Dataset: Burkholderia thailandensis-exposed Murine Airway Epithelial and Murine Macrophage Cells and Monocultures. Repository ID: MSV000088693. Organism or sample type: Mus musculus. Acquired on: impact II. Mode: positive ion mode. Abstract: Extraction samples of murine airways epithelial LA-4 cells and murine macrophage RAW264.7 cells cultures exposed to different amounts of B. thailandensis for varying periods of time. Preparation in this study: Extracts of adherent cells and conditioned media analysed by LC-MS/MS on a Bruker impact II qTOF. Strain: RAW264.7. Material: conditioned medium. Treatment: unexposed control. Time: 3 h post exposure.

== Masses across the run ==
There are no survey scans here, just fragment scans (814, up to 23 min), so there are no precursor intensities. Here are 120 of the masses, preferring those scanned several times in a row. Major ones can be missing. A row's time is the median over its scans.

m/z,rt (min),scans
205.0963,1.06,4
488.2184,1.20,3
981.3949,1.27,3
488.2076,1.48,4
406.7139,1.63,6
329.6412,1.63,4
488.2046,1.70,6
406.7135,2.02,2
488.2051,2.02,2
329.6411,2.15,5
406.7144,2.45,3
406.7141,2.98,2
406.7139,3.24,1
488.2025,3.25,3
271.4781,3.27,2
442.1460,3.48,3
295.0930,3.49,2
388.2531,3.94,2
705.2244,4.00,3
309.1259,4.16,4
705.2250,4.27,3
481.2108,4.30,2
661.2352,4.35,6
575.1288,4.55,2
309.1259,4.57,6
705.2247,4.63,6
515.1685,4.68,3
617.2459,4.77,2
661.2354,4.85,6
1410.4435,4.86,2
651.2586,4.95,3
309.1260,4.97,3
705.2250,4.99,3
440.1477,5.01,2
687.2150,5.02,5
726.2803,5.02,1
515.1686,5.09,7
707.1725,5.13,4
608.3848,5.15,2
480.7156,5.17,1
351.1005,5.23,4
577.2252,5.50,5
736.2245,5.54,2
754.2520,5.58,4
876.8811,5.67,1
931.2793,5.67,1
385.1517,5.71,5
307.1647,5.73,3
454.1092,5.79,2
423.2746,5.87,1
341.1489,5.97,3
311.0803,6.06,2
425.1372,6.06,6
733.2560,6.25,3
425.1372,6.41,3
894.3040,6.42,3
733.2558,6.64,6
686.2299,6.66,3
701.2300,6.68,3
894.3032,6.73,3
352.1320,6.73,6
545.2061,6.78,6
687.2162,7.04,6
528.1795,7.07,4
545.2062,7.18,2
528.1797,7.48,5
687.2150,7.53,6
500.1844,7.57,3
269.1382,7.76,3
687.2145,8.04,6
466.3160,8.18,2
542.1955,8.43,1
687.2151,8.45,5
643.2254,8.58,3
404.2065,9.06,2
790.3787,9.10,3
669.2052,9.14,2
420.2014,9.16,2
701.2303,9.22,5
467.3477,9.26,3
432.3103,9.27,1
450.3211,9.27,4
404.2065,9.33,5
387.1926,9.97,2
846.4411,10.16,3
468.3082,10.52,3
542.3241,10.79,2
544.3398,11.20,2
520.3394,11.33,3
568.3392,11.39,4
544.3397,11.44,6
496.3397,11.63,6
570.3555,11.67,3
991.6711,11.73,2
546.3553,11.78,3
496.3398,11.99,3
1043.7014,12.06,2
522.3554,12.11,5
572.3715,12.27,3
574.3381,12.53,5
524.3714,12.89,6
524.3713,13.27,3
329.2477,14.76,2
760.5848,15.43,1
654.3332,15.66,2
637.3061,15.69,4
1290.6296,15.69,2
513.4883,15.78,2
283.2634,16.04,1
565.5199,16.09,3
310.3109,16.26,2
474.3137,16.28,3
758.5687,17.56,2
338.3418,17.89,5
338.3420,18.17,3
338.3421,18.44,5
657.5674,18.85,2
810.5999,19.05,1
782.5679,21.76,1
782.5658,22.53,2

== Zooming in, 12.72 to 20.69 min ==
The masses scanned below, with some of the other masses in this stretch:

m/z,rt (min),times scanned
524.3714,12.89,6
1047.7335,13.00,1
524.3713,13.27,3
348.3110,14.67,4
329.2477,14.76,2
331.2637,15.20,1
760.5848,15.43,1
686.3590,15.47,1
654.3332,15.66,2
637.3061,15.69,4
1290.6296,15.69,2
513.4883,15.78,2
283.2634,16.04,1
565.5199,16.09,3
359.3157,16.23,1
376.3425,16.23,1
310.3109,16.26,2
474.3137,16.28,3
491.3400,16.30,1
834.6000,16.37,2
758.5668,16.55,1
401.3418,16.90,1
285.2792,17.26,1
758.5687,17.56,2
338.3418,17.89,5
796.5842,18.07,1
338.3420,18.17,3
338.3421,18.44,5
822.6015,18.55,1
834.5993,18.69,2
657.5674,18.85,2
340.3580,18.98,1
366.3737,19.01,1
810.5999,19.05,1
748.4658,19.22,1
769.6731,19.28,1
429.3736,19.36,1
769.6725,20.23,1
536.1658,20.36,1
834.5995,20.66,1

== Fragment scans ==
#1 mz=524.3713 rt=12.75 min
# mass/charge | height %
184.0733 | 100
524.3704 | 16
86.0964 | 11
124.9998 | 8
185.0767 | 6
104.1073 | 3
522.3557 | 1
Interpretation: Level 3: LPC 18:0 | C26H54NO7P | [M+H]+. The spectrum gives chain length, not branching or attachment site.
Peaks: 524.3704 C26H55NO7P+ (precursor); 184.0733 C5H15NO4P+; 124.9998 C2H6O4P+; 86.0964 C5H12N+

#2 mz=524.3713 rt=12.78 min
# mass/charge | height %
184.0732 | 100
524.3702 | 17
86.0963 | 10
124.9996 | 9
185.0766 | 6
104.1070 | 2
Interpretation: lysophosphatidylcholine; LPC 18:0; C26H54NO7P; [M+H]+. Branching and the place of the chain on the backbone are not determined.
Peaks: 524.3702 C26H55NO7P+ (precursor); 184.0732 C5H15NO4P+; 124.9996 C2H6O4P+; 86.0963 C5H12N+

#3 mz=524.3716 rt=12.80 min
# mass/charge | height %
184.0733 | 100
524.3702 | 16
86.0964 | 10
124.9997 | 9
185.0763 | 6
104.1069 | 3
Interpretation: Fragments are those of a lysophosphatidylcholine. Mass fits LPC 18:0, C26H54NO7P, as [M+H]+.
Peaks: 524.3702 C26H55NO7P+ (precursor); 184.0733 C5H15NO4P+; 124.9997 C2H6O4P+; 86.0964 C5H12N+

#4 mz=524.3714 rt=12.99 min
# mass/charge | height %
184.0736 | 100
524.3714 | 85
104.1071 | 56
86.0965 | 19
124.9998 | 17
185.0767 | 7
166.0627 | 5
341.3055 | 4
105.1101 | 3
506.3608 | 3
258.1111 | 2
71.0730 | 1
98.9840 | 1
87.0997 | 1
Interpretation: Lipid: LPC 18:0 (C26H54NO7P, [M+H]+).
Peaks: 524.3714 C26H55NO7P+ (precursor); 184.0736 C5H15NO4P+; 166.0627 C5H13NO3P+; 124.9998 C2H6O4P+; 104.1071 C5H14NO+; 86.0965 C5H12N+

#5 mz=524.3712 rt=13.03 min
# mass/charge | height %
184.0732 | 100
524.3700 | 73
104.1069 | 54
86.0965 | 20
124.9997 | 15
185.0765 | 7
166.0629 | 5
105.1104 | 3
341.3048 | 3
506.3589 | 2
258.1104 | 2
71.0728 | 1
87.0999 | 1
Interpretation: Lipid: LPC 18:0 (C26H54NO7P, [M+H]+). The spectrum gives chain length, not branching or attachment site.
Peaks: 524.3700 C26H55NO7P+ (precursor); 184.0732 C5H15NO4P+; 166.0629 C5H13NO3P+; 124.9997 C2H6O4P+; 104.1069 C5H14NO+; 86.0965 C5H12N+

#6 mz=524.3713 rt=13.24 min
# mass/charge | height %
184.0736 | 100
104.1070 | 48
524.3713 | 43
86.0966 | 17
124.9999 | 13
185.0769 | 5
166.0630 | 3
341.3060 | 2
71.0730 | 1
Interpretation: Fragments are those of a lysophosphatidylcholine. Mass fits LPC 18:0, C26H54NO7P, as [M+H]+.
Peaks: 524.3713 C26H55NO7P+ (precursor); 184.0736 C5H15NO4P+; 124.9999 C2H6O4P+; 104.1070 C5H14NO+; 86.0966 C5H12N+

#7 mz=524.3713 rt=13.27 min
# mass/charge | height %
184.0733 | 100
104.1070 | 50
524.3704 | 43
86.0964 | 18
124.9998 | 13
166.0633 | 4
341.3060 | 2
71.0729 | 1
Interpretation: lysophosphatidylcholine; LPC 18:0; C26H54NO7P; [M+H]+. Branching and the place of the chain on the backbone are not determined.
Peaks: 524.3704 C26H55NO7P+ (precursor); 184.0733 C5H15NO4P+; 124.9998 C2H6O4P+; 104.1070 C5H14NO+; 86.0964 C5H12N+

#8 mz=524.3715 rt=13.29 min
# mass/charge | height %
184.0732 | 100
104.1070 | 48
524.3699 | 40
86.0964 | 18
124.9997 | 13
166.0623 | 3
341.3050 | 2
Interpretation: Fragments are those of a lysophosphatidylcholine. Mass fits LPC 18:0, C26H54NO7P, as [M+H]+. The spectrum gives chain length, not branching or attachment site.
Peaks: 524.3699 C26H55NO7P+ (precursor); 184.0732 C5H15NO4P+; 124.9997 C2H6O4P+; 104.1070 C5H14NO+; 86.0964 C5H12N+

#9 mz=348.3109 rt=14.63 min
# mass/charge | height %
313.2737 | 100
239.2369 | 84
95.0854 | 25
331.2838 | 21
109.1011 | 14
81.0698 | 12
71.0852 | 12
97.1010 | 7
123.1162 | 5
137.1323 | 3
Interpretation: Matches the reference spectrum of MG 16:0: C19H38O4, ion [M+NH4]+. Branching and the place of the chain on the backbone are not determined.
Peaks: 331.2838 C19H39O4+ (NH3 lost); 313.2737 C19H37O3+ (H2O + NH3 lost); 239.2369 C16H31O+; 137.1323 C10H17+; 123.1162 C9H15+; 109.1011 C8H13+; 97.1010 C7H13+; 95.0854 C7H11+; 81.0698 C6H9+; 71.0852 C5H11+

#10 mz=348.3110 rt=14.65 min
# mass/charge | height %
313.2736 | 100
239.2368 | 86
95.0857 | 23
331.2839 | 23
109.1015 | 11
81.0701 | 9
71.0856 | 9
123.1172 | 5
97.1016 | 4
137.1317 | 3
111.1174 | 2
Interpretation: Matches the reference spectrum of MG 16:0: C19H38O4, ion [M+NH4]+.
Peaks: 331.2839 C19H39O4+ (NH3 lost); 313.2736 C19H37O3+ (H2O + NH3 lost); 239.2368 C16H31O+; 137.1317 C10H17+; 123.1172 C9H15+; 109.1015 C8H13+; 97.1016 C7H13+; 95.0857 C7H11+; 81.0701 C6H9+; 71.0856 C5H11+

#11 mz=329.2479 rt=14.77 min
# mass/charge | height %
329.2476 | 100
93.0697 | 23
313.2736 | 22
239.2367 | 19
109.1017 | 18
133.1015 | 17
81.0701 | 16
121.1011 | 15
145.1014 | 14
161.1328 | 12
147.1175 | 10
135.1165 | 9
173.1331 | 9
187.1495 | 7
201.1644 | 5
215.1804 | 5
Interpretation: Ion formula C22H33O2+; adduct and structure open. Estimated probability 1.00.
Peaks: 329.2476 C22H33O2+ (precursor); 215.1804 C16H23+; 201.1644 C15H21+; 173.1331 C13H17+; 161.1328 C12H17+; 147.1175 C11H15+; 145.1014 C11H13+; 135.1165 C10H15+; 133.1015 C10H13+; 121.1011 C9H13+; 109.1017 C8H13+; 93.0697 C7H9+; 81.0701 C6H9+

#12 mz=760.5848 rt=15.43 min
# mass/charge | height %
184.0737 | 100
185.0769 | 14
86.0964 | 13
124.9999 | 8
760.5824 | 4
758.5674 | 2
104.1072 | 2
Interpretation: Level 3: PC 34:1 | C42H82NO8P | [M+H]+.
Peaks: 760.5824 C42H83NO8P+ (precursor); 184.0737 C5H15NO4P+; 124.9999 C2H6O4P+; 86.0964 C5H12N+

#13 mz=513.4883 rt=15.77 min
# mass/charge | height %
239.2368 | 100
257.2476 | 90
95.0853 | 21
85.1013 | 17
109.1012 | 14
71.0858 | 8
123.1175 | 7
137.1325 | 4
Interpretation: Ion formula C32H65O4+; adduct and structure open. Estimated probability 1.00. Likely class: Fatty Acyls.
Peaks: 257.2476 C16H33O2+; 239.2368 C16H31O+; 137.1325 C10H17+; 123.1175 C9H15+; 109.1012 C8H13+; 95.0853 C7H11+; 85.1013 C6H13+; 71.0858 C5H11+

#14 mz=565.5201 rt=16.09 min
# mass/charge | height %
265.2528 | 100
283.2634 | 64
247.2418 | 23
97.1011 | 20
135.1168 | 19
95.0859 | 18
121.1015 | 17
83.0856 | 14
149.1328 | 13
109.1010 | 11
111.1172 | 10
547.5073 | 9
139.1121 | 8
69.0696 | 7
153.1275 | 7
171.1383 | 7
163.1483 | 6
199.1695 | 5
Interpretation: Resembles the [M+H]+ spectrum of DG 36:2 (m/z 621.5453); the precursor differs by -C3H4O. Ion C36H69O4+, neutral C36H68O4. The scaffold is a hypothesis.
Peaks: 547.5073 C36H67O3+ (H2O lost); 283.2634 C18H35O2+; 265.2528 C18H33O+; 247.2418 C18H31+; 199.1695 C12H23O2+; 171.1383 C10H19O2+; 163.1483 C12H19+; 153.1275 C10H17O+; 149.1328 C11H17+; 139.1121 C9H15O+; 135.1168 C10H15+; 121.1015 C9H13+; 111.1172 C8H15+; 109.1010 C8H13+; 97.1011 C7H13+; 95.0859 C7H11+; 83.0856 C6H11+; 69.0696 C5H9+

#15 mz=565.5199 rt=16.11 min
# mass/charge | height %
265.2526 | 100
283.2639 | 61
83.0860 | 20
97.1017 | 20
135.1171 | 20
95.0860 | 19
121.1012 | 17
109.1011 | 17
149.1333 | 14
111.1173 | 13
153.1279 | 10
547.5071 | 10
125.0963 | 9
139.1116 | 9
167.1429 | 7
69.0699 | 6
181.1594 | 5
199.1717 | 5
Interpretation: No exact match. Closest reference: DG 36:2 ([M+H]+ 621.5453), shifted by -56.0262 (-C3H4O). Ion C36H69O4+, neutral C36H68O4. The formula is firmer than the structure.
Peaks: 547.5071 C36H67O3+ (H2O lost); 283.2639 C18H35O2+; 265.2526 C18H33O+; 181.1594 C12H21O+; 167.1429 C11H19O+; 153.1279 C10H17O+; 149.1333 C11H17+; 139.1116 C9H15O+; 135.1171 C10H15+; 125.0963 C8H13O+; 121.1012 C9H13+; 111.1173 C8H15+; 109.1011 C8H13+; 97.1017 C7H13+; 95.0860 C7H11+; 83.0860 C6H11+; 69.0699 C5H9+

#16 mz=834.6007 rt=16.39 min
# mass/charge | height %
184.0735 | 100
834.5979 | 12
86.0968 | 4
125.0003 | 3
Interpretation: Likely formula C48H84NO8P ([M+H]+, ion C48H85NO8P+). Estimated probability 1.00. Likely class: Glycerophospholipids.
Peaks: 834.5979 C48H85NO8P+ (precursor); 184.0735 C5H15NO4P+

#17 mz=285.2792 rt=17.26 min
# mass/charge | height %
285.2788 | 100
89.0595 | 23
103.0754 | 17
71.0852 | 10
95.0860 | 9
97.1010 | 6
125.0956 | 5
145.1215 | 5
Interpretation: Likely formula C18H36O2 ([M+H]+, ion C18H37O2+). Estimated probability 0.98. Likely class: Fatty Acyls.
Peaks: 285.2788 C18H37O2+ (precursor); 145.1215 C8H17O2+; 125.0956 C8H13O+; 103.0754 C5H11O2+; 97.1010 C7H13+; 95.0860 C7H11+; 71.0852 C5H11+

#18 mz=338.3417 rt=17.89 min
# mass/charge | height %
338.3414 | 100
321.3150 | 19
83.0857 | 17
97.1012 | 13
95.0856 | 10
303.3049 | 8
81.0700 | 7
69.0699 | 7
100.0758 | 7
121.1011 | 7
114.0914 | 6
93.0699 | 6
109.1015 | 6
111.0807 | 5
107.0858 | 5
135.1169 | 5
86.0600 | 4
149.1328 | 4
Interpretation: Tentative: FA 22:1 amide (C22H43NO, [M+H]+). Compound class: fatty acid amide.
Peaks: 338.3414 C22H44NO+ (precursor); 321.3150 C22H41O+ (NH3 lost); 303.3049 C22H39+ (H2O + NH3 lost); 149.1328 C11H17+; 135.1169 C10H15+; 121.1011 C9H13+; 114.0914 C6H12NO+; 111.0807 C7H11O+; 109.1015 C8H13+; 107.0858 C8H11+; 100.0758 C5H10NO+; 97.1012 C7H13+; 95.0856 C7H11+; 93.0699 C7H9+; 86.0600 C4H8NO+; 83.0857 C6H11+; 81.0700 C6H9+; 69.0699 C5H9+

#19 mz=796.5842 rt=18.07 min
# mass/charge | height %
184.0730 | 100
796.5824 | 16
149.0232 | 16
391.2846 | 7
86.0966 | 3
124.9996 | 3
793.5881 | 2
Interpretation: Ion formula C45H83NO8P+; adduct and structure open. Estimated probability 0.96. Likely class: Glycerophospholipids.
Peaks: 796.5824 C45H83NO8P+ (precursor); 391.2846 C24H39O4+; 184.0730 C5H15NO4P+; 149.0232 C8H5O3+

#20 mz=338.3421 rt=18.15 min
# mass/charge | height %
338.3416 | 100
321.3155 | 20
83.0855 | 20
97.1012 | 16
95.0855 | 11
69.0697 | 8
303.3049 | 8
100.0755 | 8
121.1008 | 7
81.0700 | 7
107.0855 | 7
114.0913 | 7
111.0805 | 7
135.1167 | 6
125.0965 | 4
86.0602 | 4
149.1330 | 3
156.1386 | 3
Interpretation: C22H43NO, [M+H]+: FA 22:1 amide or an isomer (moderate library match). Compound class: fatty acid amide.
Peaks: 338.3416 C22H44NO+ (precursor); 321.3155 C22H41O+ (NH3 lost); 303.3049 C22H39+ (H2O + NH3 lost); 149.1330 C11H17+; 135.1167 C10H15+; 121.1008 C9H13+; 114.0913 C6H12NO+; 107.0855 C8H11+; 100.0755 C5H10NO+; 97.1012 C7H13+; 95.0855 C7H11+; 83.0855 C6H11+; 81.0700 C6H9+; 69.0697 C5H9+

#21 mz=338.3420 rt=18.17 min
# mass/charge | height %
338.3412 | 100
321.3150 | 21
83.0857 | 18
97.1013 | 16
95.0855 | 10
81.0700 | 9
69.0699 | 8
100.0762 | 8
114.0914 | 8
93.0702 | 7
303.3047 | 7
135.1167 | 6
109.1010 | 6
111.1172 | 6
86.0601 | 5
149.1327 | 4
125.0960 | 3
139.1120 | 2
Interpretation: C22H43NO, [M+H]+: FA 22:1 amide or an isomer (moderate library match).
Peaks: 338.3412 C22H44NO+ (precursor); 321.3150 C22H41O+ (NH3 lost); 303.3047 C22H39+ (H2O + NH3 lost); 149.1327 C11H17+; 135.1167 C10H15+; 114.0914 C6H12NO+; 111.1172 C8H15+; 109.1010 C8H13+; 100.0762 C5H10NO+; 97.1013 C7H13+; 95.0855 C7H11+; 93.0702 C7H9+; 83.0857 C6H11+; 81.0700 C6H9+; 69.0699 C5H9+

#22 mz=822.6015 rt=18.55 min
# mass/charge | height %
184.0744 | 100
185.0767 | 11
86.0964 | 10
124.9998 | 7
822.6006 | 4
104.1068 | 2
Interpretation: Level 4: C47H85NO8P+.
Peaks: 822.6006 C47H85NO8P+ (precursor); 124.9998 C2H6O4P+; 86.0964 C5H12N+

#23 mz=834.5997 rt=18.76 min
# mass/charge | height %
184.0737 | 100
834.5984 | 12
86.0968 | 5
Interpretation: Lipid PC 40:6 (C48H84NO8P, [M+H]+); chains and positions are not fixed. Estimated probability 0.95.
Peaks: 834.5984 C48H85NO8P+ (precursor); 184.0737 C5H15NO4P+; 86.0968 C5H12N+

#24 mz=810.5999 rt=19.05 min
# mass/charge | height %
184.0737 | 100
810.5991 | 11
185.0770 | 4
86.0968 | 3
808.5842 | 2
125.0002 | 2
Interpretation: Level 3: PC 38:4 | C46H84NO8P | [M+H]+. Sum composition; the individual chains are not resolved.
Peaks: 810.5991 C46H85NO8P+ (precursor); 184.0737 C5H15NO4P+

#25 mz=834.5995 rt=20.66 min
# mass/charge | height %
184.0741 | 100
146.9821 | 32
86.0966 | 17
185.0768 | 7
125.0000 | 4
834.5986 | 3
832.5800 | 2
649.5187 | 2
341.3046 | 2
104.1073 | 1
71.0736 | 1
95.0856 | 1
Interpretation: Lipid PC 40:6 (C48H84NO8P, [M+H]+); chains and positions are not fixed. Estimated probability 0.96.
Peaks: 834.5986 C48H85NO8P+ (precursor); 184.0741 C5H15NO4P+; 86.0966 C5H12N+

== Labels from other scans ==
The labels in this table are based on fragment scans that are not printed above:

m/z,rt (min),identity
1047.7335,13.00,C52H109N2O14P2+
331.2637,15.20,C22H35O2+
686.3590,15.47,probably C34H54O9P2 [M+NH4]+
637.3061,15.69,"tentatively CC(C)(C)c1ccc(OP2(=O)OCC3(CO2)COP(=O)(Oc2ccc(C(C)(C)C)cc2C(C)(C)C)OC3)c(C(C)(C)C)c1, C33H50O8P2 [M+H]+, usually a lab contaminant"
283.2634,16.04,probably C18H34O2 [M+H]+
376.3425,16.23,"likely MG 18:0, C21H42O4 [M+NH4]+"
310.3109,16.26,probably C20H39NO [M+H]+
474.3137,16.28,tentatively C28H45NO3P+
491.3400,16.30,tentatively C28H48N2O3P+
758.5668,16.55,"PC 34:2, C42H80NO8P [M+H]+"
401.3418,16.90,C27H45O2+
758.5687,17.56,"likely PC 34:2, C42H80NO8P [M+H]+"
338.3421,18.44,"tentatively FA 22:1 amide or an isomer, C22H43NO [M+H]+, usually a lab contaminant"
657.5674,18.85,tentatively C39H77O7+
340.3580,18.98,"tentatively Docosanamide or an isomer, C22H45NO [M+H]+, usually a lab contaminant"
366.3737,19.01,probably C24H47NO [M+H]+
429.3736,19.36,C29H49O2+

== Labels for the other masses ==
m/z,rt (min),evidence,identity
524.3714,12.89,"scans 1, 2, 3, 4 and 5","LPC 18:0, C26H54NO7P [M+H]+"
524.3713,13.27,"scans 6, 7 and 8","LPC 18:0, C26H54NO7P [M+H]+"
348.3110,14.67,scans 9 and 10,"putatively MG 16:0, C19H38O4 [M+NH4]+"
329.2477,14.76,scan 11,C22H33O2+
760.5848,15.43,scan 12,"PC 34:1, C42H82NO8P [M+H]+"
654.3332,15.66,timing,"probably [M+NH4]+ of the molecule that gives 637.3061 (C33H50O8P2), usually a lab contaminant"
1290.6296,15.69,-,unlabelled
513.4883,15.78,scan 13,C32H65O4+
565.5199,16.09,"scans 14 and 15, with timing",probably [2M+H]+ of the molecule that gives 283.2634 (C18H34O2)
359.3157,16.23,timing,probably [M+H]+ of the molecule that gives 376.3425 (likely MG 18:0)
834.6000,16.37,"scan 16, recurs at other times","probably C48H84NO8P [M+H]+ (perhaps background, or a peak's tail)"
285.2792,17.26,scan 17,probably C18H36O2 [M+H]+
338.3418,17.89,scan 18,"tentatively FA 22:1 amide or an isomer, C22H43NO [M+H]+, usually a lab contaminant"
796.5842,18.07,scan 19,C45H83NO8P+
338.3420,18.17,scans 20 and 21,"tentatively FA 22:1 amide or an isomer, C22H43NO [M+H]+, usually a lab contaminant"
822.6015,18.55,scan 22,C47H85NO8P+
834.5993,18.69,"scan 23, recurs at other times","PC 40:6, C48H84NO8P [M+H]+ (perhaps background, or a peak's tail)"
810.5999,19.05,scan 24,"PC 38:4, C46H84NO8P [M+H]+"
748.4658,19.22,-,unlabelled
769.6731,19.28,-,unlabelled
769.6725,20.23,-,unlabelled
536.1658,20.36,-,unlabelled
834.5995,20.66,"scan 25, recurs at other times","PC 40:6, C48H84NO8P [M+H]+ (perhaps background, or a peak's tail)"

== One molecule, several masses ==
- At 15.69 min, 2 masses probably come from one molecule, tentatively CC(C)(C)c1ccc(OP2(=O)OCC3(CO2)COP(=O)(Oc2ccc(C(C)(C)C)cc2C(C)(C)C)OC3)c(C(C)(C)C)c1 (C33H50O8P2), usually a lab contaminant: 637.3061 [M+H]+ and 654.3332 [M+NH4]+.
- At 16.04 min, 2 masses probably come from one molecule, C18H34O2: 283.2634 [M+H]+ and 565.5199 [2M+H]+.
- At 16.23 min, 2 masses probably come from one molecule, likely MG 18:0 (C21H42O4): 376.3425 [M+NH4]+ and 359.3157 [M+H]+.